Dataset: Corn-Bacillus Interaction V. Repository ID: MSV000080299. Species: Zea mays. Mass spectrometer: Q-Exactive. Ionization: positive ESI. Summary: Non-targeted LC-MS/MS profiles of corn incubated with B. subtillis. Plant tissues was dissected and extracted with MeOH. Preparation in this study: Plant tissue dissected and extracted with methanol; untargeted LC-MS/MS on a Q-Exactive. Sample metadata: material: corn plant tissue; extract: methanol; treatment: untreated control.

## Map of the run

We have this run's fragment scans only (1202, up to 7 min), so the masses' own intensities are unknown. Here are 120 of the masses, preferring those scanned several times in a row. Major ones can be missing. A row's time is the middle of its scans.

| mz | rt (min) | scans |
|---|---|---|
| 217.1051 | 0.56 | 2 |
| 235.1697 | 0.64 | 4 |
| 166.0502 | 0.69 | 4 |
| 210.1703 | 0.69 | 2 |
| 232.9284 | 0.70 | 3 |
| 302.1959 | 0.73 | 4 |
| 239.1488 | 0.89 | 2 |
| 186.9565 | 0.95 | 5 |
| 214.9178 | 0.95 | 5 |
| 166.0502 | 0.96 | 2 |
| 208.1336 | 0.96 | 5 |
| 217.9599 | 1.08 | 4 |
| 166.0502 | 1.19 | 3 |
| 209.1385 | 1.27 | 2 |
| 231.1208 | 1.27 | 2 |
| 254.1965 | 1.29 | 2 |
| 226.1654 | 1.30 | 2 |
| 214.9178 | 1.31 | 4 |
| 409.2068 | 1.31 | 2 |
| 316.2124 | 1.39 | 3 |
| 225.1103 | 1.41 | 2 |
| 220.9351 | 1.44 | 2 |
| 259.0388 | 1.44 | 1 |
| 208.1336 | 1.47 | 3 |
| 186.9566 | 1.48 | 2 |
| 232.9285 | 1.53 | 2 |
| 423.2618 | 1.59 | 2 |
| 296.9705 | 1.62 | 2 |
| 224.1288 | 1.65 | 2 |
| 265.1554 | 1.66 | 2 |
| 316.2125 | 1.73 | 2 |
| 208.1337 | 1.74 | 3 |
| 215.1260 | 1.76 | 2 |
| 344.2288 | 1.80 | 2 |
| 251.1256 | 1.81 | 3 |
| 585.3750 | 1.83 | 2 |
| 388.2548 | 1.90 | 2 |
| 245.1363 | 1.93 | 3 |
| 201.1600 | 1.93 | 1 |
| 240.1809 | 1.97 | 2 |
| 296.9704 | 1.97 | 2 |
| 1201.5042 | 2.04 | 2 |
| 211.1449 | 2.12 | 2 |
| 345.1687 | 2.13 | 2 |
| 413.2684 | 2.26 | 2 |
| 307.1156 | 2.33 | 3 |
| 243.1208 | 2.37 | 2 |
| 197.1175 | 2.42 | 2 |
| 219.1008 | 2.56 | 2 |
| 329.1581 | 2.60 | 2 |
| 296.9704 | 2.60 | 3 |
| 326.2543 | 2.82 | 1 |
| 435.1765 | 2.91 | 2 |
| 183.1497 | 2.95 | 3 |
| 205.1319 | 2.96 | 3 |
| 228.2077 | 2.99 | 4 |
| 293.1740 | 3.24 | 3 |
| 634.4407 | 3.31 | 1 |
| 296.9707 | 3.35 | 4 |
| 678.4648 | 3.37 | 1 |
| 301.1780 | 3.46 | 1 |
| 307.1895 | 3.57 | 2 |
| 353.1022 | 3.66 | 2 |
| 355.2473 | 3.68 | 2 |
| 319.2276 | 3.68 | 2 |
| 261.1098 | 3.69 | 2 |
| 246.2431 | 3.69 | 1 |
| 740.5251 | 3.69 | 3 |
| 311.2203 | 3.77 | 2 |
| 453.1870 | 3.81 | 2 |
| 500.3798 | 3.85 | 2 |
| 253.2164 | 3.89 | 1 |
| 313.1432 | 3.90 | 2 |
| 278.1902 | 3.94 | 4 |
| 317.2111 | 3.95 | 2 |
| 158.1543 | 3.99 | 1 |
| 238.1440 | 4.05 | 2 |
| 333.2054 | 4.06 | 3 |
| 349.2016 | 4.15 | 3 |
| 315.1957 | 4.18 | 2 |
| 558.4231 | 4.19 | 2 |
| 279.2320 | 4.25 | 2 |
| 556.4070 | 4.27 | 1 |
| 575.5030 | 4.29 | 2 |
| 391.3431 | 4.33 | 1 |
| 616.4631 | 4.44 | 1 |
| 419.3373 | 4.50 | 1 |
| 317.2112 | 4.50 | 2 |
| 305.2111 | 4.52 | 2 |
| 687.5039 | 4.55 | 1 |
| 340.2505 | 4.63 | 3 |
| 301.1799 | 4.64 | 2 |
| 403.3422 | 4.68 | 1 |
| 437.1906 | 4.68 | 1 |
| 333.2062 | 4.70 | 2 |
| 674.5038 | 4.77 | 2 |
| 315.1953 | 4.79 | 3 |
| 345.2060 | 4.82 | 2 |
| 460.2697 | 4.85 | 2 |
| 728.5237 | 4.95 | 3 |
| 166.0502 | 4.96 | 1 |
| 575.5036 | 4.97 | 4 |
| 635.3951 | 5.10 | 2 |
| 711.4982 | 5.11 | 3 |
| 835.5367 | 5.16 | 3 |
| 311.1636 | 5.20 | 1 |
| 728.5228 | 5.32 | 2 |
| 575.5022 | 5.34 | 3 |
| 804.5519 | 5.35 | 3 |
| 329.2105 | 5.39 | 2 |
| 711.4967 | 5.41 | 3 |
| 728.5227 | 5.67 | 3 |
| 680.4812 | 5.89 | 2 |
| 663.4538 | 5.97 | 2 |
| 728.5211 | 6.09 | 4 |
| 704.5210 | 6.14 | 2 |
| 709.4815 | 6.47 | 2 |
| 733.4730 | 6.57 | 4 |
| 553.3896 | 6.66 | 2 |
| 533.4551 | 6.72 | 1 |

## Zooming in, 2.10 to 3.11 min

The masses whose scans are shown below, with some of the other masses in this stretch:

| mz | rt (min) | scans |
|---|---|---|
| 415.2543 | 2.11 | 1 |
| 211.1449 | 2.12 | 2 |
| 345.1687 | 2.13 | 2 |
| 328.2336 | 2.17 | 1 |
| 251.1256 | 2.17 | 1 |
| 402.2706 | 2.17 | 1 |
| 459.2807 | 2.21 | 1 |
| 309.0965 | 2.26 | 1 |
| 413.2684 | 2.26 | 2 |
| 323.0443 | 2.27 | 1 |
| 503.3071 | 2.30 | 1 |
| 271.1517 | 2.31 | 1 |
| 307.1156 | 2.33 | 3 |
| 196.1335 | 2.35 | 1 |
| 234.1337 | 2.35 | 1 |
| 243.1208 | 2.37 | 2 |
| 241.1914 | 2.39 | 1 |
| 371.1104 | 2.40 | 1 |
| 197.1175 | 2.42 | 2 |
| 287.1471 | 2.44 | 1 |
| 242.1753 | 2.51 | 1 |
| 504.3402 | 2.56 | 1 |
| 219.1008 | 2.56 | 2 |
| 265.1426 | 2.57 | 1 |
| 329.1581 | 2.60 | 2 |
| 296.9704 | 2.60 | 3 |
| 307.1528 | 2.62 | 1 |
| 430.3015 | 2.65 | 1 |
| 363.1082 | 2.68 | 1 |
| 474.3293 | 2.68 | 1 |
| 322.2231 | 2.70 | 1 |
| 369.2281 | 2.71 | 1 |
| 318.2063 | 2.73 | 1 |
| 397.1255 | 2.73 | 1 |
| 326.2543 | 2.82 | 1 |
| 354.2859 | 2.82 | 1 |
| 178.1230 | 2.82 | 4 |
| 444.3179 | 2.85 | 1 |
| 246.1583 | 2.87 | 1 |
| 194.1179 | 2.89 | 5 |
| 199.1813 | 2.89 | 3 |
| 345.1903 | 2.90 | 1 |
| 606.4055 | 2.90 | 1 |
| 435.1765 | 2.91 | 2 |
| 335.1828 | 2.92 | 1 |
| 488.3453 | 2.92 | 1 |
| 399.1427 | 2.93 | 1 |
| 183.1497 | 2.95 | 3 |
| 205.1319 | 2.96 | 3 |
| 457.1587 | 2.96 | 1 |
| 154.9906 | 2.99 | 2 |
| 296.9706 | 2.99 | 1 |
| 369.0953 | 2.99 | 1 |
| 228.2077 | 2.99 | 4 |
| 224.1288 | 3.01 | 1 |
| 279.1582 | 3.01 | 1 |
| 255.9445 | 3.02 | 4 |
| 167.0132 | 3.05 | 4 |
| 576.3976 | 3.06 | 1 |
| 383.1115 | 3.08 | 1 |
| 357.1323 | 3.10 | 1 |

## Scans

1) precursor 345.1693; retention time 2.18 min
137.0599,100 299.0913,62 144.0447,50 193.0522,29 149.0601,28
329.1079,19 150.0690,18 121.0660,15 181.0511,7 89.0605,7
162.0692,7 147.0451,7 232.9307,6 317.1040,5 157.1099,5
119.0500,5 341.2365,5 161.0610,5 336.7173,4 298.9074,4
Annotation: Ion formula probably C16H21N6O3+. This scan alone may not settle the call. Estimated probability 0.64.
Assigned peaks:
- 119.0500 = C8H7O+
- 121.0660 = C8H9O+
- 137.0599 = C8H9O2+
- 144.0447 = C9H6NO+
- 147.0451 = C9H7O2+ (C7H14N6O lost)
- 149.0601 = C9H9O2+ (C7H12N6O lost)
- 161.0610 = C10H9O2+ (C6H12N6O lost)
- 193.0522 = C13H7NO+•
Chance of each structure for C16H20N6O3 [M+H]+:
- N=C(NO)C(=N)NCCCCNC(=O)C(=O)c1c[nH]c2ccccc12 (in silico), p=7%
- N=C(N)NCCCCNC(=O)C(=NO)C(=O)c1c[nH]c2ccccc12 (in silico), p=3%
- none of these, p=90%

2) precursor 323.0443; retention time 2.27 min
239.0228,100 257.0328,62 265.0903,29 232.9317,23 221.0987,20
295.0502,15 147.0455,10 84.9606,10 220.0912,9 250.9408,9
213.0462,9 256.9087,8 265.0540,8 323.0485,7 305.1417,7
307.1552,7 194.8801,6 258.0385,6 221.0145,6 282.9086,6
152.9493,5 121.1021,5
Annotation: Neutral losses: CO to 295.0502. Low-mass fragments fit 121.1021 C9H13+.

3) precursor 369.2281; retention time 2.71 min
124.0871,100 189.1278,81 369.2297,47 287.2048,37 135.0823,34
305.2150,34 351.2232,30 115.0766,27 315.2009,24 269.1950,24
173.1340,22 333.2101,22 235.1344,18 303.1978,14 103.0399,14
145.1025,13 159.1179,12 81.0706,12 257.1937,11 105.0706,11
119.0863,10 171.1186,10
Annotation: Likely formula C20H32O6 ([M+H]+, ion C20H33O6+). Estimated probability 0.80.
Assigned peaks:
- 81.0706 = C6H9+
- 103.0399 = C4H7O3+
- 105.0706 = C8H9+
- 115.0766 = C6H11O2+
- 119.0863 = C9H11+
- 159.1179 = C12H15+
- 189.1278 = C13H17O+ (C7H16O5 lost)
- 235.1344 = C14H19O3+ (C6H14O3 lost)
- 303.1978 = C19H27O3+
- 369.2297 = C20H33O6+ precursor

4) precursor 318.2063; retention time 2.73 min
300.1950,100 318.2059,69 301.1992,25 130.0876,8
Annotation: Ion formula probably C19H28NO3+. Estimated probability 0.87.
Assigned peaks:
- 300.1950 = C19H26NO2+ (H2O lost)
- 318.2059 = C19H28NO3+ precursor

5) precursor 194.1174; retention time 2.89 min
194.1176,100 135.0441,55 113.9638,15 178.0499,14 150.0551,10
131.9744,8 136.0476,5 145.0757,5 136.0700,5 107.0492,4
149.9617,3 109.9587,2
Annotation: Likely formula C11H15NO2 ([M+H]+, ion C11H16NO2+). Estimated probability 0.73.
Assigned peaks:
- 107.0492 = C7H7O+ (C4H9NO lost)
- 135.0441 = C8H7O2+ (C3H9N lost)
- 150.0551 = C8H8NO2+ (C3H8 lost)
- 194.1176 = C11H16NO2+ precursor

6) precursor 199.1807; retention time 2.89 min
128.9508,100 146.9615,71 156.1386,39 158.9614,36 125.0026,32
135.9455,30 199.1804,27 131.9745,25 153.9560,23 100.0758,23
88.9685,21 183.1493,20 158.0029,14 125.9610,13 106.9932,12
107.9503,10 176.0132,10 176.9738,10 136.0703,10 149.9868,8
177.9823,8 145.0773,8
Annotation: Ion formula probably C11H23N2O+. The call may need more than this one scan. Much of the strong signal is not assigned to this ion.

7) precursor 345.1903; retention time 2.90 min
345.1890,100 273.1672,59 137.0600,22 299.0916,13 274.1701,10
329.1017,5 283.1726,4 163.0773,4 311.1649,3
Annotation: Likely formula C15H30O7 ([M+Na]+, ion C15H30NaO7+). Estimated probability 0.85.
Assigned peaks:
- 137.0600 = C8H9O2+
- 273.1672 = C12H26NaO5+ (C3H4O2 lost)
- 345.1890 = C15H30NaO7+ precursor
Chance of each structure for C15H30O7 [M+Na]+:
- CCCCOCCOCCOCCOCCOCCC(=O)O, p=48%
- CC(O)COC(C)COC(C)COC(C)COCCC(=O)O, p=8%
- none of these, p=44%

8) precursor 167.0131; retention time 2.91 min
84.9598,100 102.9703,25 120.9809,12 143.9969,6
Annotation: Likely inorganic or metal-containing ion. Estimated probability 0.80.

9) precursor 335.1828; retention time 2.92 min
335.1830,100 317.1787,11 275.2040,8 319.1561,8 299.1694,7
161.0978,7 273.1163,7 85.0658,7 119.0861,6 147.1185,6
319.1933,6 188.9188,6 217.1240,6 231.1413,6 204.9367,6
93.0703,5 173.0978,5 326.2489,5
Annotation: Ion formula probably C19H27O5+. This scan alone may not settle the call.

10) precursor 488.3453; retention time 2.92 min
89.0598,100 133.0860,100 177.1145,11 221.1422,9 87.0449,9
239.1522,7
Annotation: Likely formula C22H46O10 ([M+NH4]+, ion C22H50NO10+). Estimated probability 0.81. Likely class: Organooxygen compounds. This scan alone may not settle the call.
Assigned peaks:
- 87.0449 = C4H7O2+
- 89.0598 = C4H9O2+
- 133.0860 = C6H13O3+
- 177.1145 = C11H15NO+•
Chance of each structure for C22H46O10 [M+NH4]+:
- CC(C)(C)OCCOCCOCCOCCOCCOCCOCCOCCOCCO, p=28%
- CCCCOCCOCCOCCOCCOCCOCCOCCOCCOCCO, p=10%
- CCC(C)OCCOCCOCCOCCOCCOCCOCCOCCOCCO, p=6%
- CC(C)COCCOCCOCCOCCOCCOCCOCCOCCOCCO, p=3%
- none of these, p=53%

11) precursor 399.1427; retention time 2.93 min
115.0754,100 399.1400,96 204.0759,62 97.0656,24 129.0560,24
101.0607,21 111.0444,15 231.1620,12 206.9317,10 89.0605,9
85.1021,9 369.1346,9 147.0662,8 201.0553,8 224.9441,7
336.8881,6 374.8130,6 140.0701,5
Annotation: Low-mass fragments fit 101.0607 C5H9O2+, 97.0656 C6H9O+, 89.0605 C4H9O2+, 85.1021 C6H13+.

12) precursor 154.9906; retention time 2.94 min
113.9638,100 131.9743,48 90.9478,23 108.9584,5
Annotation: Likely inorganic or metal-containing ion. Estimated probability 0.80.

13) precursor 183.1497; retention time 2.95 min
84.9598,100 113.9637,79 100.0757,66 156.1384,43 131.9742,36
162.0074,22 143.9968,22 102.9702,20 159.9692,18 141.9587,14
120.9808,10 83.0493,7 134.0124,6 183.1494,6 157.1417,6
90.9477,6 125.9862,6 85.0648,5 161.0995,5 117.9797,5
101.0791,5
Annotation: Ion formula C10H19N2O+; adduct and structure open. This scan alone may not settle the call. Much of the strong signal is not assigned to this ion.

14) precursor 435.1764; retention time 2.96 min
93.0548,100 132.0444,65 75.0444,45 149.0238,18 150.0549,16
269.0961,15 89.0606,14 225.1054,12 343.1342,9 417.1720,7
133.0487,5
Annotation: Likely formula C21H26N2O8 ([M+H]+, ion C21H27N2O8+). Estimated probability 0.85. Likely class: Benzene and substituted derivatives.
Assigned peaks:
- 75.0444 = C3H7O2+
- 89.0606 = C4H9O2+
- 93.0548 = C3H9O3+
- 132.0444 = C8H6NO+
- 149.0238 = C8H5O3+
- 150.0549 = C8H8NO2+
Chance of each structure for C21H26N2O8 [M+H]+:
- O=C(Nc1ccc(Cc2ccc(NC(=O)OCC(O)CO)cc2)cc1)OCC(O)CO (in silico), p=20%
- O=C(Nc1ccc(Cc2ccc(NC(=O)OC(CO)CO)cc2)cc1)OC(CO)CO, p=3%
- none of these, p=77%

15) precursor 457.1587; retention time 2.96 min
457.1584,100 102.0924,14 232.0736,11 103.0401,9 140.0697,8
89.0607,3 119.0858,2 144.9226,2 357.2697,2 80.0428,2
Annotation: Comes out with scan 14, and the two masses fit one molecule, C21H26N2O8, as [M+H]+ there and [M+Na]+ here. That would make the ion C21H26N2NaO8+.
Assigned peaks:
- 89.0607 = C4H9O2+
- 102.0924 = C5H12NO+
- 103.0401 = C4H7O3+
- 119.0858 = C9H11+
- 140.0697 = C7H10NO2+
- 232.0736 = C14H11NNaO+
- 457.1584 = C21H26N2NaO8+ precursor

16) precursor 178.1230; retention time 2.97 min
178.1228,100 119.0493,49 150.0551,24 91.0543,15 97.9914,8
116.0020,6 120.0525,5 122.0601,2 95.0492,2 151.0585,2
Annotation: Ion formula C11H16NO+; adduct and structure open. Estimated probability 0.96.
Assigned peaks:
- 91.0543 = C7H7+ (C4H9NO lost)
- 95.0492 = C6H7O+ (C5H9N lost)
- 119.0493 = C8H7O+ (C3H9N lost)
- 122.0601 = C7H8NO+ (C4H8 lost)
- 178.1228 = C11H16NO+ precursor

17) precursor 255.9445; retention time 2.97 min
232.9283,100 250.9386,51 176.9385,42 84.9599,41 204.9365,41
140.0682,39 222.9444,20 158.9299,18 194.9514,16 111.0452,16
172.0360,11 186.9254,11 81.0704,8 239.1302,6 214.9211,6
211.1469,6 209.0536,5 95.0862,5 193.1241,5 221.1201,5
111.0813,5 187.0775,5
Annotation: Likely inorganic or metal-containing ion. Estimated probability 0.80.

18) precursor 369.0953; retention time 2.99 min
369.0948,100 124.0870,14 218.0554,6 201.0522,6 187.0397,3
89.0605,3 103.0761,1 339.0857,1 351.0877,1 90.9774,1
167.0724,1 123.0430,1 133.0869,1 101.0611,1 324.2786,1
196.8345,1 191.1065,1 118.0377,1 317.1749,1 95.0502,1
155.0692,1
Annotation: Likely formula C18H18O7 ([M+Na]+, ion C18H18NaO7+). This ion alone may not settle the call. Estimated probability 0.87.
Assigned peaks:
- 89.0605 = C4H9O2+
- 95.0502 = C6H7O+
- 103.0761 = C5H11O2+
- 123.0430 = C7H7O2+
- 133.0869 = C6H13O3+
- 155.0692 = C8H11O3+
- 187.0397 = C11H7O3+ (C7H11NaO4 lost)
- 191.1065 = C12H15O2+ (C6H3NaO5 lost)
- 201.0522 = C10H10NaO3+ (C8H8O4 lost)
- 218.0554 = C10H11NaO4+•
- 339.0857 = C17H16NaO6+ (CH2O lost)
- 369.0948 = C18H18NaO7+ precursor

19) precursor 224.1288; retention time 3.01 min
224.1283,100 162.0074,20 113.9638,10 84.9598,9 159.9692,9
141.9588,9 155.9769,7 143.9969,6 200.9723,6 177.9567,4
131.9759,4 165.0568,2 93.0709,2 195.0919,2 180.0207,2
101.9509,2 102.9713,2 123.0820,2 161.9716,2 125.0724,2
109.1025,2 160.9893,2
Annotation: Ion formula probably C12H18NO3+. The call may need more than this one scan.

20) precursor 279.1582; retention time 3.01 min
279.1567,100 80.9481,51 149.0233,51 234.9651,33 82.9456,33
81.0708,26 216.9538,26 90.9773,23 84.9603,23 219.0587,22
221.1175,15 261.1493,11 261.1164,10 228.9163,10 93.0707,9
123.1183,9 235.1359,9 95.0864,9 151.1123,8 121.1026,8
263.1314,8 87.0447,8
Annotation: Low-mass fragments fit 95.0864 C7H11+, 93.0707 C7H9+, 87.0447 C4H7O2+, 81.0708 C6H9+.

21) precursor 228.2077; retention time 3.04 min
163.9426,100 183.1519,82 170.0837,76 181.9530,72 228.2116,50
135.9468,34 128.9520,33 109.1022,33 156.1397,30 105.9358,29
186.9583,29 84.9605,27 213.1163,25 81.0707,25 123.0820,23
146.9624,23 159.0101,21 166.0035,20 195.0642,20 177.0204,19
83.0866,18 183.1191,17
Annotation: Ion formula probably C12H26N3O+. This scan alone may not settle the call.

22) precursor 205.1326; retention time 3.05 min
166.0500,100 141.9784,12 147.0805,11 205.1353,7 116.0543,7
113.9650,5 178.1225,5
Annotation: Ion formula probably C10H18N2NaO+. This scan alone may not settle the call. Much of the strong signal is not assigned to this ion.

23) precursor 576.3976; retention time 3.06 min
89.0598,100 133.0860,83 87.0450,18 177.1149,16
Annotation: Likely formula C26H54O12 ([M+NH4]+, ion C26H58NO12+). Estimated probability 0.84. Likely class: Organooxygen compounds.
Assigned peaks:
- 87.0450 = C4H7O2+
- 89.0598 = C4H9O2+
- 133.0860 = C6H13O3+
- 177.1149 = C11H15NO+•
Chance of each structure for C26H54O12 [M+NH4]+:
- CCCCOCCOCCOCCOCCOCCOCCOCCOCCOCCOCCOCCO, p=20%
- CC(C)(C)OCCOCCOCCOCCOCCOCCOCCOCCOCCOCCOCCO (in silico), p=4%
- none of these, p=76%

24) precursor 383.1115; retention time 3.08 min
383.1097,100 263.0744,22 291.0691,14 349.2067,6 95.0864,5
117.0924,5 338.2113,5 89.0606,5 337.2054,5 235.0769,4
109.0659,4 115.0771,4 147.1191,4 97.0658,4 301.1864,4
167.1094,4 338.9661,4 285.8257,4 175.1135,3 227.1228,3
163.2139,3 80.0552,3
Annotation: Ion formula probably C19H20NaO7+. This scan alone may not settle the call.

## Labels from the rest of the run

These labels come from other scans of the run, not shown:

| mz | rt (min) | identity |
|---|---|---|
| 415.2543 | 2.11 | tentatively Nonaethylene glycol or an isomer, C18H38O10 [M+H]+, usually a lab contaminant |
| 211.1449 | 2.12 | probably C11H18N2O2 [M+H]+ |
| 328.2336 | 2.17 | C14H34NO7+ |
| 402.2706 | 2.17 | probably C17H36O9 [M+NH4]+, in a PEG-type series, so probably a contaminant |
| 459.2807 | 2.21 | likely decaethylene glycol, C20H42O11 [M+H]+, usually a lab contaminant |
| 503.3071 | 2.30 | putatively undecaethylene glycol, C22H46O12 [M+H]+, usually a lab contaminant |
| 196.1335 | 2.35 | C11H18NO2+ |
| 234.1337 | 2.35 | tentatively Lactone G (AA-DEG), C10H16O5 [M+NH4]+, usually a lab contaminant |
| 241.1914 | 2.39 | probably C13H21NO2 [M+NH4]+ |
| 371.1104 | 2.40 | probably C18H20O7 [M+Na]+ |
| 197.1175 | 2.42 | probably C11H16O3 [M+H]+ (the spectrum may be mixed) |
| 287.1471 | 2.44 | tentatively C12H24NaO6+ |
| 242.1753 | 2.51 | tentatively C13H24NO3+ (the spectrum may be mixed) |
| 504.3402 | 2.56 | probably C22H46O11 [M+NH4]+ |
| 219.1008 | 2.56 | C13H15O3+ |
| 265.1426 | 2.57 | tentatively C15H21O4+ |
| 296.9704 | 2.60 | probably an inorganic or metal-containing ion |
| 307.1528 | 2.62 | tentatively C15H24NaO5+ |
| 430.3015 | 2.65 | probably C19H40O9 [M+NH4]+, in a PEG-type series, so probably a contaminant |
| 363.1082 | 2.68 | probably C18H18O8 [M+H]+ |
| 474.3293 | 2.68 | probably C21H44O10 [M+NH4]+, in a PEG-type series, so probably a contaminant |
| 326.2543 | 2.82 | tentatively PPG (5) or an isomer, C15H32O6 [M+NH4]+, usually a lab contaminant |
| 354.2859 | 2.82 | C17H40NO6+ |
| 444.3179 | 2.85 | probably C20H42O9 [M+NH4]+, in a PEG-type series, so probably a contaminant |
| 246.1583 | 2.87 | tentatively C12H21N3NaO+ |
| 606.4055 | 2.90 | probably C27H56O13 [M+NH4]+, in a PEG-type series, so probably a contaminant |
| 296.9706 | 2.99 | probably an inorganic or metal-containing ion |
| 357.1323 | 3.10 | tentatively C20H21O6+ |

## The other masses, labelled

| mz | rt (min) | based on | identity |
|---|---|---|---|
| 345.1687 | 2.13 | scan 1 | tentatively C16H21N6O3+ |
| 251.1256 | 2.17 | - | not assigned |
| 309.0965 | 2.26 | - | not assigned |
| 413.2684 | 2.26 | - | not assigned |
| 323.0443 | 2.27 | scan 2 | not assigned |
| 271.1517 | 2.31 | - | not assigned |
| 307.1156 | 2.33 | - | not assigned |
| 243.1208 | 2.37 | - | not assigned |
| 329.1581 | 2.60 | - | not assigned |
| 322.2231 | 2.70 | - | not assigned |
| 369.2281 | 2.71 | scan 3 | probably C20H32O6 [M+H]+ |
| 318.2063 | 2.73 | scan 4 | tentatively C19H28NO3+ |
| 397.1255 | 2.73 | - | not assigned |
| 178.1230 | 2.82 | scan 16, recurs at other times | C11H16NO+ (perhaps background, or a peak's tail) |
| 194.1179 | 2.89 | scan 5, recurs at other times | probably C11H15NO2 [M+H]+ (perhaps background, or a peak's tail) |
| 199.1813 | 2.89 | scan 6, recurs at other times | tentatively C11H23N2O+ (the spectrum may be mixed) (perhaps background, or a peak's tail) |
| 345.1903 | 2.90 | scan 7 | probably C15H30O7 [M+Na]+ |
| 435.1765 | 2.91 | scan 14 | probably C21H26N2O8 [M+H]+ |
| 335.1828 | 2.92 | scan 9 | tentatively C19H27O5+ |
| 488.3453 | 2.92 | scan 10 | probably C22H46O10 [M+NH4]+, in a PEG-type series, so probably a contaminant |
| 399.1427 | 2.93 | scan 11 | not assigned |
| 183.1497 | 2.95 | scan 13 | probably C10H19N2O+ (the spectrum may be mixed) |
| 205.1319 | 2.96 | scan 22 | tentatively C10H18N2NaO+ (the spectrum may be mixed) |
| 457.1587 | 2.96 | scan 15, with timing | probably [M+Na]+ of the molecule that gives 435.1765 (C21H26N2O8) |
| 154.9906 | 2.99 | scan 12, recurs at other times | probably an inorganic or metal-containing ion (perhaps background, or a peak's tail) |
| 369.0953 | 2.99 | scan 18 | probably C18H18O7 [M+Na]+ |
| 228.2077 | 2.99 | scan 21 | tentatively C12H26N3O+ |
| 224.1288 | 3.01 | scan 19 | tentatively C12H18NO3+ |
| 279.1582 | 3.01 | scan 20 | not assigned |
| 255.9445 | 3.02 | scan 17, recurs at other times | probably an inorganic or metal-containing ion (perhaps background, or a peak's tail) |
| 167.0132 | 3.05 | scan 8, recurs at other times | probably an inorganic or metal-containing ion (perhaps background, or a peak's tail) |
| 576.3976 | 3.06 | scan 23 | probably C26H54O12 [M+NH4]+, in a PEG-type series, so probably a contaminant |
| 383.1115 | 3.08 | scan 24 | tentatively C19H20NaO7+ |

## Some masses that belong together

- At 2.91 min, 2 masses probably come from one molecule, C21H26N2O8: 435.1765 [M+H]+ and 457.1587 [M+Na]+.